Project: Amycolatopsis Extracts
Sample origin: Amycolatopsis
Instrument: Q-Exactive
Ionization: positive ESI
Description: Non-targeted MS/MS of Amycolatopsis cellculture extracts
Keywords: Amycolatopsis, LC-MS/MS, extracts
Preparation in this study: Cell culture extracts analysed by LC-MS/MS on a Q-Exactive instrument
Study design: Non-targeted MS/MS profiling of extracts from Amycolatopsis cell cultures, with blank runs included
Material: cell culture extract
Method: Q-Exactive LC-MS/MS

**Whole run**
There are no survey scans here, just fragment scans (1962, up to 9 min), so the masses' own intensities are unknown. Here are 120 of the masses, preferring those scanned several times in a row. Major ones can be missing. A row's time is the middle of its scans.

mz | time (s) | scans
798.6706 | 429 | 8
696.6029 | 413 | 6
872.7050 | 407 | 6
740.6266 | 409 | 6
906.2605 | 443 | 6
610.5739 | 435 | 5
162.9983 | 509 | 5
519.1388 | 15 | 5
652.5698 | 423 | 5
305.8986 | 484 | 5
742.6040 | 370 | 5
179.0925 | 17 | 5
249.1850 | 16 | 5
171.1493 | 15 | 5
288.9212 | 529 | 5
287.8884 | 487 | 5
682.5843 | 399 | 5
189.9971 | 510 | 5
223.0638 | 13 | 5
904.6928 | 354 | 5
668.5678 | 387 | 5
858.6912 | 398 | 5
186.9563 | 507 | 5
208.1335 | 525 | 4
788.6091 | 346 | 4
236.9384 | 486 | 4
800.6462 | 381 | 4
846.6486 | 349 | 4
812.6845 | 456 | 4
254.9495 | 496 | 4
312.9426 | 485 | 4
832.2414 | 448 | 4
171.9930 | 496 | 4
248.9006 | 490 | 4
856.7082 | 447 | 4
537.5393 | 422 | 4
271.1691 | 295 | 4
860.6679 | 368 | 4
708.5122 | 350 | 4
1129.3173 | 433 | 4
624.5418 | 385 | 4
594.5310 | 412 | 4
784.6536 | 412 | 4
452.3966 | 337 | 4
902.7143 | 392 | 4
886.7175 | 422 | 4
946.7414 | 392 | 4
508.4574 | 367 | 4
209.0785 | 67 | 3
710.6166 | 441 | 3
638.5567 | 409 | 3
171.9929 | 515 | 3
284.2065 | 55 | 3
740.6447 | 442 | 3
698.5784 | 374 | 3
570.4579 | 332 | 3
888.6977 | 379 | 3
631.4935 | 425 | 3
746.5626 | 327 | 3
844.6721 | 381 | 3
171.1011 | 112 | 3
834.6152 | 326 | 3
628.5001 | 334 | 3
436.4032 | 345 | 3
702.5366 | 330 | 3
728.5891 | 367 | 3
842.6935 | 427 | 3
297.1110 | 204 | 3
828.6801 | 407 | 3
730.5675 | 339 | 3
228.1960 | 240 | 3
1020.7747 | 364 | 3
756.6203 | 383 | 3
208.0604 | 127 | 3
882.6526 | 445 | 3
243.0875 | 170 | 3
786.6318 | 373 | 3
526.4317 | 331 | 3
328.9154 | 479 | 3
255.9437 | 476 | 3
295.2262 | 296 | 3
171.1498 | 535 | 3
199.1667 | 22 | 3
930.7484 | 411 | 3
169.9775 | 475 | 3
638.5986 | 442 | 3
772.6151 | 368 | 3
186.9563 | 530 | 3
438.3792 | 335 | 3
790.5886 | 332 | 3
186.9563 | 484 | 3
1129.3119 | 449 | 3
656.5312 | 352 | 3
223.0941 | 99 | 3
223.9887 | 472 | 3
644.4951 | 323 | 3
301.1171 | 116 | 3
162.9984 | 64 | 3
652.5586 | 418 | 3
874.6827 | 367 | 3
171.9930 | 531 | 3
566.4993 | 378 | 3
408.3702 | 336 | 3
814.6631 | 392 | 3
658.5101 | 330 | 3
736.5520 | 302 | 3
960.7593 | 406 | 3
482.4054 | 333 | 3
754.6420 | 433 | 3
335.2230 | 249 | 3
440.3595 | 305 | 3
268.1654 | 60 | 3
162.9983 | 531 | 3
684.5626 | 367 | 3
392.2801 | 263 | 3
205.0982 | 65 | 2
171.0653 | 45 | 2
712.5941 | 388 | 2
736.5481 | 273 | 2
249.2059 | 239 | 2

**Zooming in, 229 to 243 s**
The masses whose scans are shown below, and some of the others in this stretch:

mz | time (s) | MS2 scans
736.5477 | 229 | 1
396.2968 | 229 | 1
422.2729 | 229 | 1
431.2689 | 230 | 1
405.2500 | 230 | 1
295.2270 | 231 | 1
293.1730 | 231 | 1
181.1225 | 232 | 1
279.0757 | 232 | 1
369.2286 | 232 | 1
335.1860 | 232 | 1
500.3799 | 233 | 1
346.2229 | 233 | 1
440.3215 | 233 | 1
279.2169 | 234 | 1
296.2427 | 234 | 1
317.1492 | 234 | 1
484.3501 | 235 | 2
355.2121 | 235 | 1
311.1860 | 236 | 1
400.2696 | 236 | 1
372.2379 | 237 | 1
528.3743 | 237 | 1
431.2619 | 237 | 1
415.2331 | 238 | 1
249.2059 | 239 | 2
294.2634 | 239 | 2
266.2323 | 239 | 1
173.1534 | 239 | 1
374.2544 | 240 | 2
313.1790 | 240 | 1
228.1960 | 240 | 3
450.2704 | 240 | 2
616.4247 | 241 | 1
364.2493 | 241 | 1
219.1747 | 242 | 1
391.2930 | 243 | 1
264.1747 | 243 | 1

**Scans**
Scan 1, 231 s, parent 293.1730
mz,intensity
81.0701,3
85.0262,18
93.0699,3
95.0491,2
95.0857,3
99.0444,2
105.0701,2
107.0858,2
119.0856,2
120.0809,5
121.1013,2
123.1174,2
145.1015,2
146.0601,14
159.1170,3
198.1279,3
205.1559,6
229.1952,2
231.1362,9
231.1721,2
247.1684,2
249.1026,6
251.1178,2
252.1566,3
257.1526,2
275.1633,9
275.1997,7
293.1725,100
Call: Losses from the precursor: H2O to 275.1633, 2 H2O to 257.1526, CH2O2 to 247.1684. Low-mass fragments fit 159.1170 C12H15+, 145.1015 C11H13+, 123.1174 C9H15+, 121.1013 C9H13+, 120.0809 C8H10N+, 119.0856 C9H11+, 107.0858 C8H11+, 105.0701 C8H9+, 95.0857 C7H11+, 93.0699 C7H9+, 81.0701 C6H9+. Possible markers: 120.0809 (phenylalanine immonium). No confident formula. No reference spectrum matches.

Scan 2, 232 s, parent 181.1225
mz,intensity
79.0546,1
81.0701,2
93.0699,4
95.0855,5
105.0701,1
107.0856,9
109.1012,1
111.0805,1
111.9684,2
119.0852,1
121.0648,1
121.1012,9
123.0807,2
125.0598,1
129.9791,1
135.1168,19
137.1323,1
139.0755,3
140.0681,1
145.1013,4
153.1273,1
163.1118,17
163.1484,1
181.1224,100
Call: [M+H]+ of Dihydroactinidiolide (C11H16O2); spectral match. CC1(C)CCCC2(C)OC(=O)C=C12. (Organoheterocyclic compounds / Benzofurans).
Peak formulas, by exact mass: 79.0546: C6H7+; 81.0701: C6H9+; 93.0699: C7H9+ loss of C4H8O2; 95.0855: C7H11+ loss of C4H6O2; 105.0701: C8H9+ loss of C3H8O2; 107.0856: C8H11+ loss of C3H6O2; 109.1012: C8H13+ loss of C3H4O2; 119.0852: C9H11+ loss of C2H6O2; 121.0648: C8H9O+ loss of C3H8O; 121.1012: C9H13+ loss of C2H4O2; 123.0807: C8H11O+ loss of C3H6O; 125.0598: C7H9O2+ loss of C4H8; 135.1168: C10H15+ loss of CH2O2; 137.1323: C10H17+ loss of CO2; 139.0755: C8H11O2+ loss of C3H6; 145.1013: C11H13+ loss of 2 H2O; 153.1273: C10H17O+ loss of CO; 163.1118: C11H15O+ loss of H2O; 181.1224: precursor

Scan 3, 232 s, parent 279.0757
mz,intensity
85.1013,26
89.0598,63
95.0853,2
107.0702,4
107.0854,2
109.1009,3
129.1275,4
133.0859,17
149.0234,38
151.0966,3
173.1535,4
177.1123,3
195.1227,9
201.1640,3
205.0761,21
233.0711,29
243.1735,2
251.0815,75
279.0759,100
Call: Losses from the precursor: CO to 251.0815, CH2O2 to 233.0711, C2H2O3 to 205.0761. Low-mass fragments fit 89.0598 C4H9O2+, 85.1013 C6H13+. Possible markers: 89.0598 (polyethylene glycol unit). Candidate ion formulas, none certain: C8H15N4O5S+ 0.11. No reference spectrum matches.

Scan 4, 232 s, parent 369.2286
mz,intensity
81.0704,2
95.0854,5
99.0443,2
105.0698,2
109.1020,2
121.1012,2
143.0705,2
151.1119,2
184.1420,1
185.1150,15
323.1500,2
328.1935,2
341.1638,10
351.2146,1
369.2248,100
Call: Best ion formula, uncertain: C20H33O6+. This scan alone may not settle the call.

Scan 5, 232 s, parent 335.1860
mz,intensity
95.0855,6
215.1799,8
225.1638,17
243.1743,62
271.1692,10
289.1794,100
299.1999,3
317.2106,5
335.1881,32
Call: Ion C19H27O5+, likely [M+H]+ of C19H26O5; structure open.
Peak formulas, by exact mass: 95.0855: C7H11+; 215.1799: C16H23+; 225.1638: C17H21+; 243.1743: C17H23O+ loss of C2H4O4; 271.1692: C18H23O2+ loss of CH2O2 + H2O; 289.1794: C18H25O3+ loss of CH2O2; 335.1881: precursor

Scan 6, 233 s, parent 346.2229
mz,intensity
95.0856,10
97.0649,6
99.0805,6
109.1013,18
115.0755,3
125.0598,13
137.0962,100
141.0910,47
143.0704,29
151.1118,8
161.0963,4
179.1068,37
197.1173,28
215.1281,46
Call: Best ion formula, uncertain: C17H32NO6+. This ion alone may not settle the call.
Peak formulas, by exact mass: 95.0856: C7H11+; 97.0649: C6H9O+; 99.0805: C6H11O+; 109.1013: C8H13+; 125.0598: C7H9O2+; 137.0962: C9H13O+; 141.0910: C8H13O2+; 143.0704: C7H11O3+; 151.1118: C10H15O+; 179.1068: C11H15O2+; 197.1173: C11H17O3+; 215.1281: C11H19O4+

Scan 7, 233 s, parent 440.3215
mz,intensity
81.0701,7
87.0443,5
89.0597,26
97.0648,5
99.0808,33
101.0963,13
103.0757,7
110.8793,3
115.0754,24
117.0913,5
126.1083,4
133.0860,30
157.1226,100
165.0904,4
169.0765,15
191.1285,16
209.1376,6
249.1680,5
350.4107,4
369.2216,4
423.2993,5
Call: Ion C21H46NO8+, likely [M+NH4]+ of C21H42O8; structure open. Class: Organooxygen compounds.
Ranked candidates for C21H42O8 [M+NH4]+: C=CCOCC(C)OCC(C)OCC(C)OCC(C)OCCOCCOCCO (in silico) 20%; other 80%
Peak formulas, by exact mass: 81.0701: C6H9+; 87.0443: C4H7O2+; 89.0597: C4H9O2+; 97.0648: C6H9O+; 99.0808: C6H11O+; 101.0963: C6H13O+; 103.0757: C5H11O2+; 115.0754: C6H11O2+; 117.0913: C6H13O2+; 133.0860: C6H13O3+; 157.1226: C9H17O2+; 191.1285: C9H19O4+; 209.1376: C9H21O5+

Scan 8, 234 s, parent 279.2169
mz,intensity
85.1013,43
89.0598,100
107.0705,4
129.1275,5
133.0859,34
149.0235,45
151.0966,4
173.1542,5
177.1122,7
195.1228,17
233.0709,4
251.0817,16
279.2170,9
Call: Ion C14H31O5+, likely [M+H]+ of C14H30O5; structure open. Class: Organooxygen compounds.
Ranked candidates for C14H30O5 [M+H]+: 2-[2-[2-(2-hexoxyethoxy)ethoxy]ethoxy]ethanol, CCCCCCOCCOCCOCCOCCO (in silico) 12%; 2-[2-[2-[2-(4-methylpentoxy)ethoxy]ethoxy]ethoxy]ethanol, CC(C)CCCOCCOCCOCCOCCO 10%; 2-[2-[2-[2-(3-methylpentoxy)ethoxy]ethoxy]ethoxy]ethanol, CCC(C)CCOCCOCCOCCOCCO 5%; other 73%
Peak formulas, by exact mass: 85.1013: C6H13+; 89.0598: C4H9O2+; 129.1275: C8H17O+; 133.0859: C6H13O3+; 173.1542: C10H21O2+; 177.1122: C8H17O4+; 195.1228: C8H19O5+ loss of C6H12; 279.2170: precursor

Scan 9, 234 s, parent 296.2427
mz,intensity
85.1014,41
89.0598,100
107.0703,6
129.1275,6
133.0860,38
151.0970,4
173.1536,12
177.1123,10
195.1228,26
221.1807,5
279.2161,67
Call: Comes out with scan 8, and the two masses fit one molecule, C14H30O5, as [M+H]+ there and [M+NH4]+ here. The ion is then C14H34NO5+.
Ranked candidates for C14H30O5 [M+NH4]+: 2-[2-[2-[2-(4-methylpentoxy)ethoxy]ethoxy]ethoxy]ethanol, CC(C)CCCOCCOCCOCCOCCO 12%; 2-[2-[2-[2-(3-methylpentoxy)ethoxy]ethoxy]ethoxy]ethanol, CCC(C)CCOCCOCCOCCOCCO 5%; 2-[2-[2-(2-hexoxyethoxy)ethoxy]ethoxy]ethanol, CCCCCCOCCOCCOCCOCCO (in silico) 4%; other 79%
Peak formulas, by exact mass: 85.1014: C6H13+; 89.0598: C4H9O2+; 107.0703: C4H11O3+; 129.1275: C8H17O+; 133.0860: C6H13O3+; 151.0970: C6H15O4+; 195.1228: C8H19O5+; 279.2161: C14H31O5+ loss of NH3

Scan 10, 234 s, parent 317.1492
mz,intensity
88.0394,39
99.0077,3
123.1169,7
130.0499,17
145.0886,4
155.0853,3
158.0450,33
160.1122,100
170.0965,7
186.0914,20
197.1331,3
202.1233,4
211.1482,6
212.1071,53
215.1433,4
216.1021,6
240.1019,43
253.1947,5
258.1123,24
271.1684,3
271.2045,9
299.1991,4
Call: Best ion formula, uncertain: C17H21N2O4+.
Peak formulas, by exact mass: 88.0394: C3H6NO2+; 123.1169: C9H15+; 130.0499: C5H8NO3+; 158.0450: C6H8NO4+; 160.1122: C11H14N+; 170.0965: C12H12N+; 186.0914: C12H12NO+; 202.1233: C13H16NO+; 211.1482: C16H19+; 212.1071: C14H14NO+; 215.1433: C15H19O+; 216.1021: C13H14NO2+; 240.1019: C15H14NO2+ loss of C2H7NO2; 258.1123: C15H16NO3+ loss of C2H5NO

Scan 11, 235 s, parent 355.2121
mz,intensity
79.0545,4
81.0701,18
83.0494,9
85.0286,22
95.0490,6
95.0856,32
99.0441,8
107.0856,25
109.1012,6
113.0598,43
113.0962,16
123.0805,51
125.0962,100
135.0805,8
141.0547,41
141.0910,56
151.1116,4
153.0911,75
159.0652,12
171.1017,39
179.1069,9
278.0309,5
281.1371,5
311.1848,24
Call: Ion C19H31O6+, likely [M+H]+ of C19H30O6; structure open.
Peak formulas, by exact mass: 81.0701: C6H9+; 83.0494: C5H7O+; 85.0286: C4H5O2+; 95.0490: C6H7O+; 95.0856: C7H11+; 99.0441: C5H7O2+; 107.0856: C8H11+; 109.1012: C8H13+; 113.0598: C6H9O2+; 113.0962: C7H13O+; 123.0805: C8H11O+; 125.0962: C8H13O+; 135.0805: C9H11O+; 141.0547: C7H9O3+; 141.0910: C8H13O2+; 153.0911: C9H13O2+; 159.0652: C7H11O4+; 171.1017: C9H15O3+; 179.1069: C11H15O2+; 281.1371: C15H21O5+ loss of C4H10O; 311.1848: C17H27O5+ loss of C2H4O

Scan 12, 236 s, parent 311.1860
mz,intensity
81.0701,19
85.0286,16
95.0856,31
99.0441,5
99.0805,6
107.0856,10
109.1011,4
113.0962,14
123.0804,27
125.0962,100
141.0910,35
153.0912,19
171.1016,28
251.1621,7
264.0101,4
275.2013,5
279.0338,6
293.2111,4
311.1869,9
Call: Ion C17H27O5+, likely [M+H]+ of C17H26O5; structure open.
Peak formulas, by exact mass: 81.0701: C6H9+; 85.0286: C4H5O2+; 95.0856: C7H11+; 99.0441: C5H7O2+; 99.0805: C6H11O+; 107.0856: C8H11+; 109.1011: C8H13+; 113.0962: C7H13O+; 123.0804: C8H11O+; 125.0962: C8H13O+; 141.0910: C8H13O2+; 153.0912: C9H13O2+; 171.1016: C9H15O3+; 311.1869: precursor

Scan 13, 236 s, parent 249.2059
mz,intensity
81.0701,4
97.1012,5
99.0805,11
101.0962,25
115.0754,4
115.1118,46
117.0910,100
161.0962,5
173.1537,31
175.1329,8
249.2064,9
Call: Ion C13H29O4+, likely [M+H]+ of C13H28O4; structure open. Class: Organooxygen compounds.
Peak formulas, by exact mass: 97.1012: C7H13+; 99.0805: C6H11O+; 101.0962: C6H13O+; 115.0754: C6H11O2+; 115.1118: C7H15O+; 117.0910: C6H13O2+; 173.1537: C10H21O2+ loss of C3H8O2; 175.1329: C9H19O3+ loss of C4H10O; 249.2064: precursor

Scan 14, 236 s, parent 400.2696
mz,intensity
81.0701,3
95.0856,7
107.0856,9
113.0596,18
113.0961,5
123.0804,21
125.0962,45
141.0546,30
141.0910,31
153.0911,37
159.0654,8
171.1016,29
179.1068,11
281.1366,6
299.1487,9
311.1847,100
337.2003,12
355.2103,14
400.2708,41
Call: Best ion formula, uncertain: C21H38NO6+.
Peak formulas, by exact mass: 95.0856: C7H11+; 107.0856: C8H11+; 113.0596: C6H9O2+; 113.0961: C7H13O+; 123.0804: C8H11O+; 125.0962: C8H13O+; 141.0546: C7H9O3+; 141.0910: C8H13O2+; 153.0911: C9H13O2+; 159.0654: C7H11O4+; 171.1016: C9H15O3+; 179.1068: C11H15O2+; 299.1487: C15H23O6+; 311.1847: C17H27O5+ loss of C4H11NO; 337.2003: C19H29O5+; 355.2103: C19H31O6+ loss of C2H7N; 400.2708: precursor

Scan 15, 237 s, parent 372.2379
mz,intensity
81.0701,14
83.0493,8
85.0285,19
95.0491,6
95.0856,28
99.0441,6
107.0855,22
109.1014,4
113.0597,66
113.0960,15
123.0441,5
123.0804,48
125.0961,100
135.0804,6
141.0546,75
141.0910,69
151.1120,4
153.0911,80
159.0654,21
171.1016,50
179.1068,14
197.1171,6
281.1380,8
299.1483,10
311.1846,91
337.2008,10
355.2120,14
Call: Appears at about the same time as scan 11, and the two masses fit one molecule, C19H30O6, as [M+H]+ there and [M+NH4]+ here. The ion is then C19H34NO6+.
Peak formulas, by exact mass: 81.0701: C6H9+; 83.0493: C5H7O+; 85.0285: C4H5O2+; 95.0491: C6H7O+; 95.0856: C7H11+; 99.0441: C5H7O2+; 107.0855: C8H11+; 113.0597: C6H9O2+; 113.0960: C7H13O+; 123.0441: C7H7O2+; 123.0804: C8H11O+; 125.0961: C8H13O+; 135.0804: C9H11O+; 141.0546: C7H9O3+; 141.0910: C8H13O2+; 151.1120: C10H15O+; 153.0911: C9H13O2+; 159.0654: C7H11O4+; 171.1016: C9H15O3+; 179.1068: C11H15O2+; 197.1171: C11H17O3+; 299.1483: C15H23O6+ loss of C4H11N; 311.1846: C17H27O5+ loss of C2H7NO; 337.2008: C19H29O5+ loss of H2O + NH3; 355.2120: C19H31O6+ loss of NH3

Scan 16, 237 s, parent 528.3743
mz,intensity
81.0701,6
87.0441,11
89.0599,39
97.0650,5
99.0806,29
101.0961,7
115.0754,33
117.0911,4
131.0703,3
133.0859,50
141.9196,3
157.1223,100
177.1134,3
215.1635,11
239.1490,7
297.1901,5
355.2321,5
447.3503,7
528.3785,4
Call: Low-mass fragments fit 89.0599 C4H9O2+, 87.0441 C4H7O2+, 81.0701 C6H9+. Possible markers: 89.0599 (polyethylene glycol unit). Candidate ion formulas, none certain: C25H54NO10+ 0.34. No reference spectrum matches.

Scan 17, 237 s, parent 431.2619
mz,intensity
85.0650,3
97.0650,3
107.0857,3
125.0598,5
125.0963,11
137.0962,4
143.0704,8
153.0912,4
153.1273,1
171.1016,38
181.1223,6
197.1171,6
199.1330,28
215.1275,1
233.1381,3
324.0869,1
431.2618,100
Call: Low-mass fragments fit 107.0857 C8H11+. Candidate ion formulas, none certain: C22H39O8+ 0.09. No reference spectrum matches. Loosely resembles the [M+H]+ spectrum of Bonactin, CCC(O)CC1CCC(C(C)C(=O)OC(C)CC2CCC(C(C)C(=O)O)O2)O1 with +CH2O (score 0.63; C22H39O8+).

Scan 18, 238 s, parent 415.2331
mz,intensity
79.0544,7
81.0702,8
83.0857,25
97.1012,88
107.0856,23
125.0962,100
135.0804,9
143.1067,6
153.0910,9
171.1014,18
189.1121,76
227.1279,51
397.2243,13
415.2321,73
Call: Ion formula C21H35O8+; adduct and structure open.
Peak formulas, by exact mass: 79.0544: C6H7+; 81.0702: C6H9+; 83.0857: C6H11+; 97.1012: C7H13+; 107.0856: C8H11+; 125.0962: C8H13O+; 135.0804: C9H11O+; 143.1067: C8H15O2+; 153.0910: C9H13O2+; 171.1014: C9H15O3+; 189.1121: C9H17O4+; 227.1279: C12H19O4+; 397.2243: C21H33O7+ loss of H2O; 415.2321: precursor

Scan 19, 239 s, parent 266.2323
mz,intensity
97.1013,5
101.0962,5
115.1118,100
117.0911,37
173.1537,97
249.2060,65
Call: Comes out with scan 13, and the two masses fit one molecule, C13H28O4, as [M+H]+ there and [M+NH4]+ here. [M+NH4]+ of C13H28O4, probably Tri(propylene glycol) butyl ether, CCCCOCC(C)OCC(C)OCC(C)O. Class: Organooxygen compounds.
Ranked candidates for C13H28O4 [M+NH4]+: Tri(propylene glycol) butyl ether, CCCCOCC(C)OCC(C)OCC(C)O 71%; 3-[3-(3-butoxypropoxy)propoxy]propan-1-ol, CCCCOCCCOCCCOCCCO 8%; other 21%
Peak formulas, by exact mass: 97.1013: C7H13+; 101.0962: C6H13O+; 115.1118: C7H15O+; 117.0911: C6H13O2+; 173.1537: C10H21O2+; 249.2060: C13H29O4+ loss of NH3

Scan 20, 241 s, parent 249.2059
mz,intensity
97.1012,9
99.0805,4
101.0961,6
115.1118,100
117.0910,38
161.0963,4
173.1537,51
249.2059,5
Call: Elutes with scan 19, and together they fit one molecule, C13H28O4, as [M+NH4]+ there and [M+H]+ here. So this ion is probably C13H29O4+.
Peak formulas, by exact mass: 97.1012: C7H13+; 101.0961: C6H13O+; 115.1118: C7H15O+; 117.0910: C6H13O2+; 173.1537: C10H21O2+ loss of C3H8O2; 249.2059: precursor

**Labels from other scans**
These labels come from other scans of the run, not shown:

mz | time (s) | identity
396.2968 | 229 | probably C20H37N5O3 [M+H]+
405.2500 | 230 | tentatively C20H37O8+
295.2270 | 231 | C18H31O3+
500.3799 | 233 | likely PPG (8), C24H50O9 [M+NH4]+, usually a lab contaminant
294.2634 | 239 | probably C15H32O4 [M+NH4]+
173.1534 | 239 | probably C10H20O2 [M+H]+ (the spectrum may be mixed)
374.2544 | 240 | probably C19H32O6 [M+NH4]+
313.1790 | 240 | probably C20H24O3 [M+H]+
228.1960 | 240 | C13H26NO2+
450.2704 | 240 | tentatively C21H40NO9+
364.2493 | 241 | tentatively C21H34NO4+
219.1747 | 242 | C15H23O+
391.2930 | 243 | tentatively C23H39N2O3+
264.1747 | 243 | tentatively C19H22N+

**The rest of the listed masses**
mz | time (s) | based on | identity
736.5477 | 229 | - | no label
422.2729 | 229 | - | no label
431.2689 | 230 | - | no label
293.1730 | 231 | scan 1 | no label
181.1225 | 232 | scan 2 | putatively Dihydroactinidiolide, C11H16O2 [M+H]+
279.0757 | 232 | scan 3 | no label
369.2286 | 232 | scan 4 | tentatively C20H33O6+
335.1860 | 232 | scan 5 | probably C19H26O5 [M+H]+
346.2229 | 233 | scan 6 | tentatively C17H32NO6+
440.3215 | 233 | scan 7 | probably C21H42O8 [M+NH4]+
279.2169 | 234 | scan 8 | probably C14H30O5 [M+H]+
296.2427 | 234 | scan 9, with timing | probably [M+NH4]+ of the molecule that gives 279.2169 (C14H30O5)
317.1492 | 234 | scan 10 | tentatively C17H21N2O4+
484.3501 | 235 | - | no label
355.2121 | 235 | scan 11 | probably C19H30O6 [M+H]+
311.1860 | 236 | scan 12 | probably C17H26O5 [M+H]+
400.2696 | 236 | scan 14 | tentatively C21H38NO6+
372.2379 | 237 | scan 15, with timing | probably [M+NH4]+ of the molecule that gives 355.2121 (C19H30O6)
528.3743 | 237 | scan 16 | no label
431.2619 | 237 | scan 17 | no label
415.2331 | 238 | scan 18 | C21H35O8+
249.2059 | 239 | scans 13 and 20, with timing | probably [M+H]+ of the molecule that gives 266.2323 (likely Tri(propylene glycol) butyl ether), usually a lab contaminant
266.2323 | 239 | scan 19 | likely Tri(propylene glycol) butyl ether, C13H28O4 [M+NH4]+, usually a lab contaminant
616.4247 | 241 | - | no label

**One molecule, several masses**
- At 234 s, 2 masses probably come from one molecule, C14H30O5: 279.2169 [M+H]+ and 296.2427 [M+NH4]+.
- At 235 s, 2 masses probably come from one molecule, C19H30O6: 355.2121 [M+H]+ and 372.2379 [M+NH4]+.
- At 239 s, 2 masses probably come from one molecule, likely Tri(propylene glycol) butyl ether (C13H28O4), usually a lab contaminant: 266.2323 [M+NH4]+ and 249.2059 [M+H]+.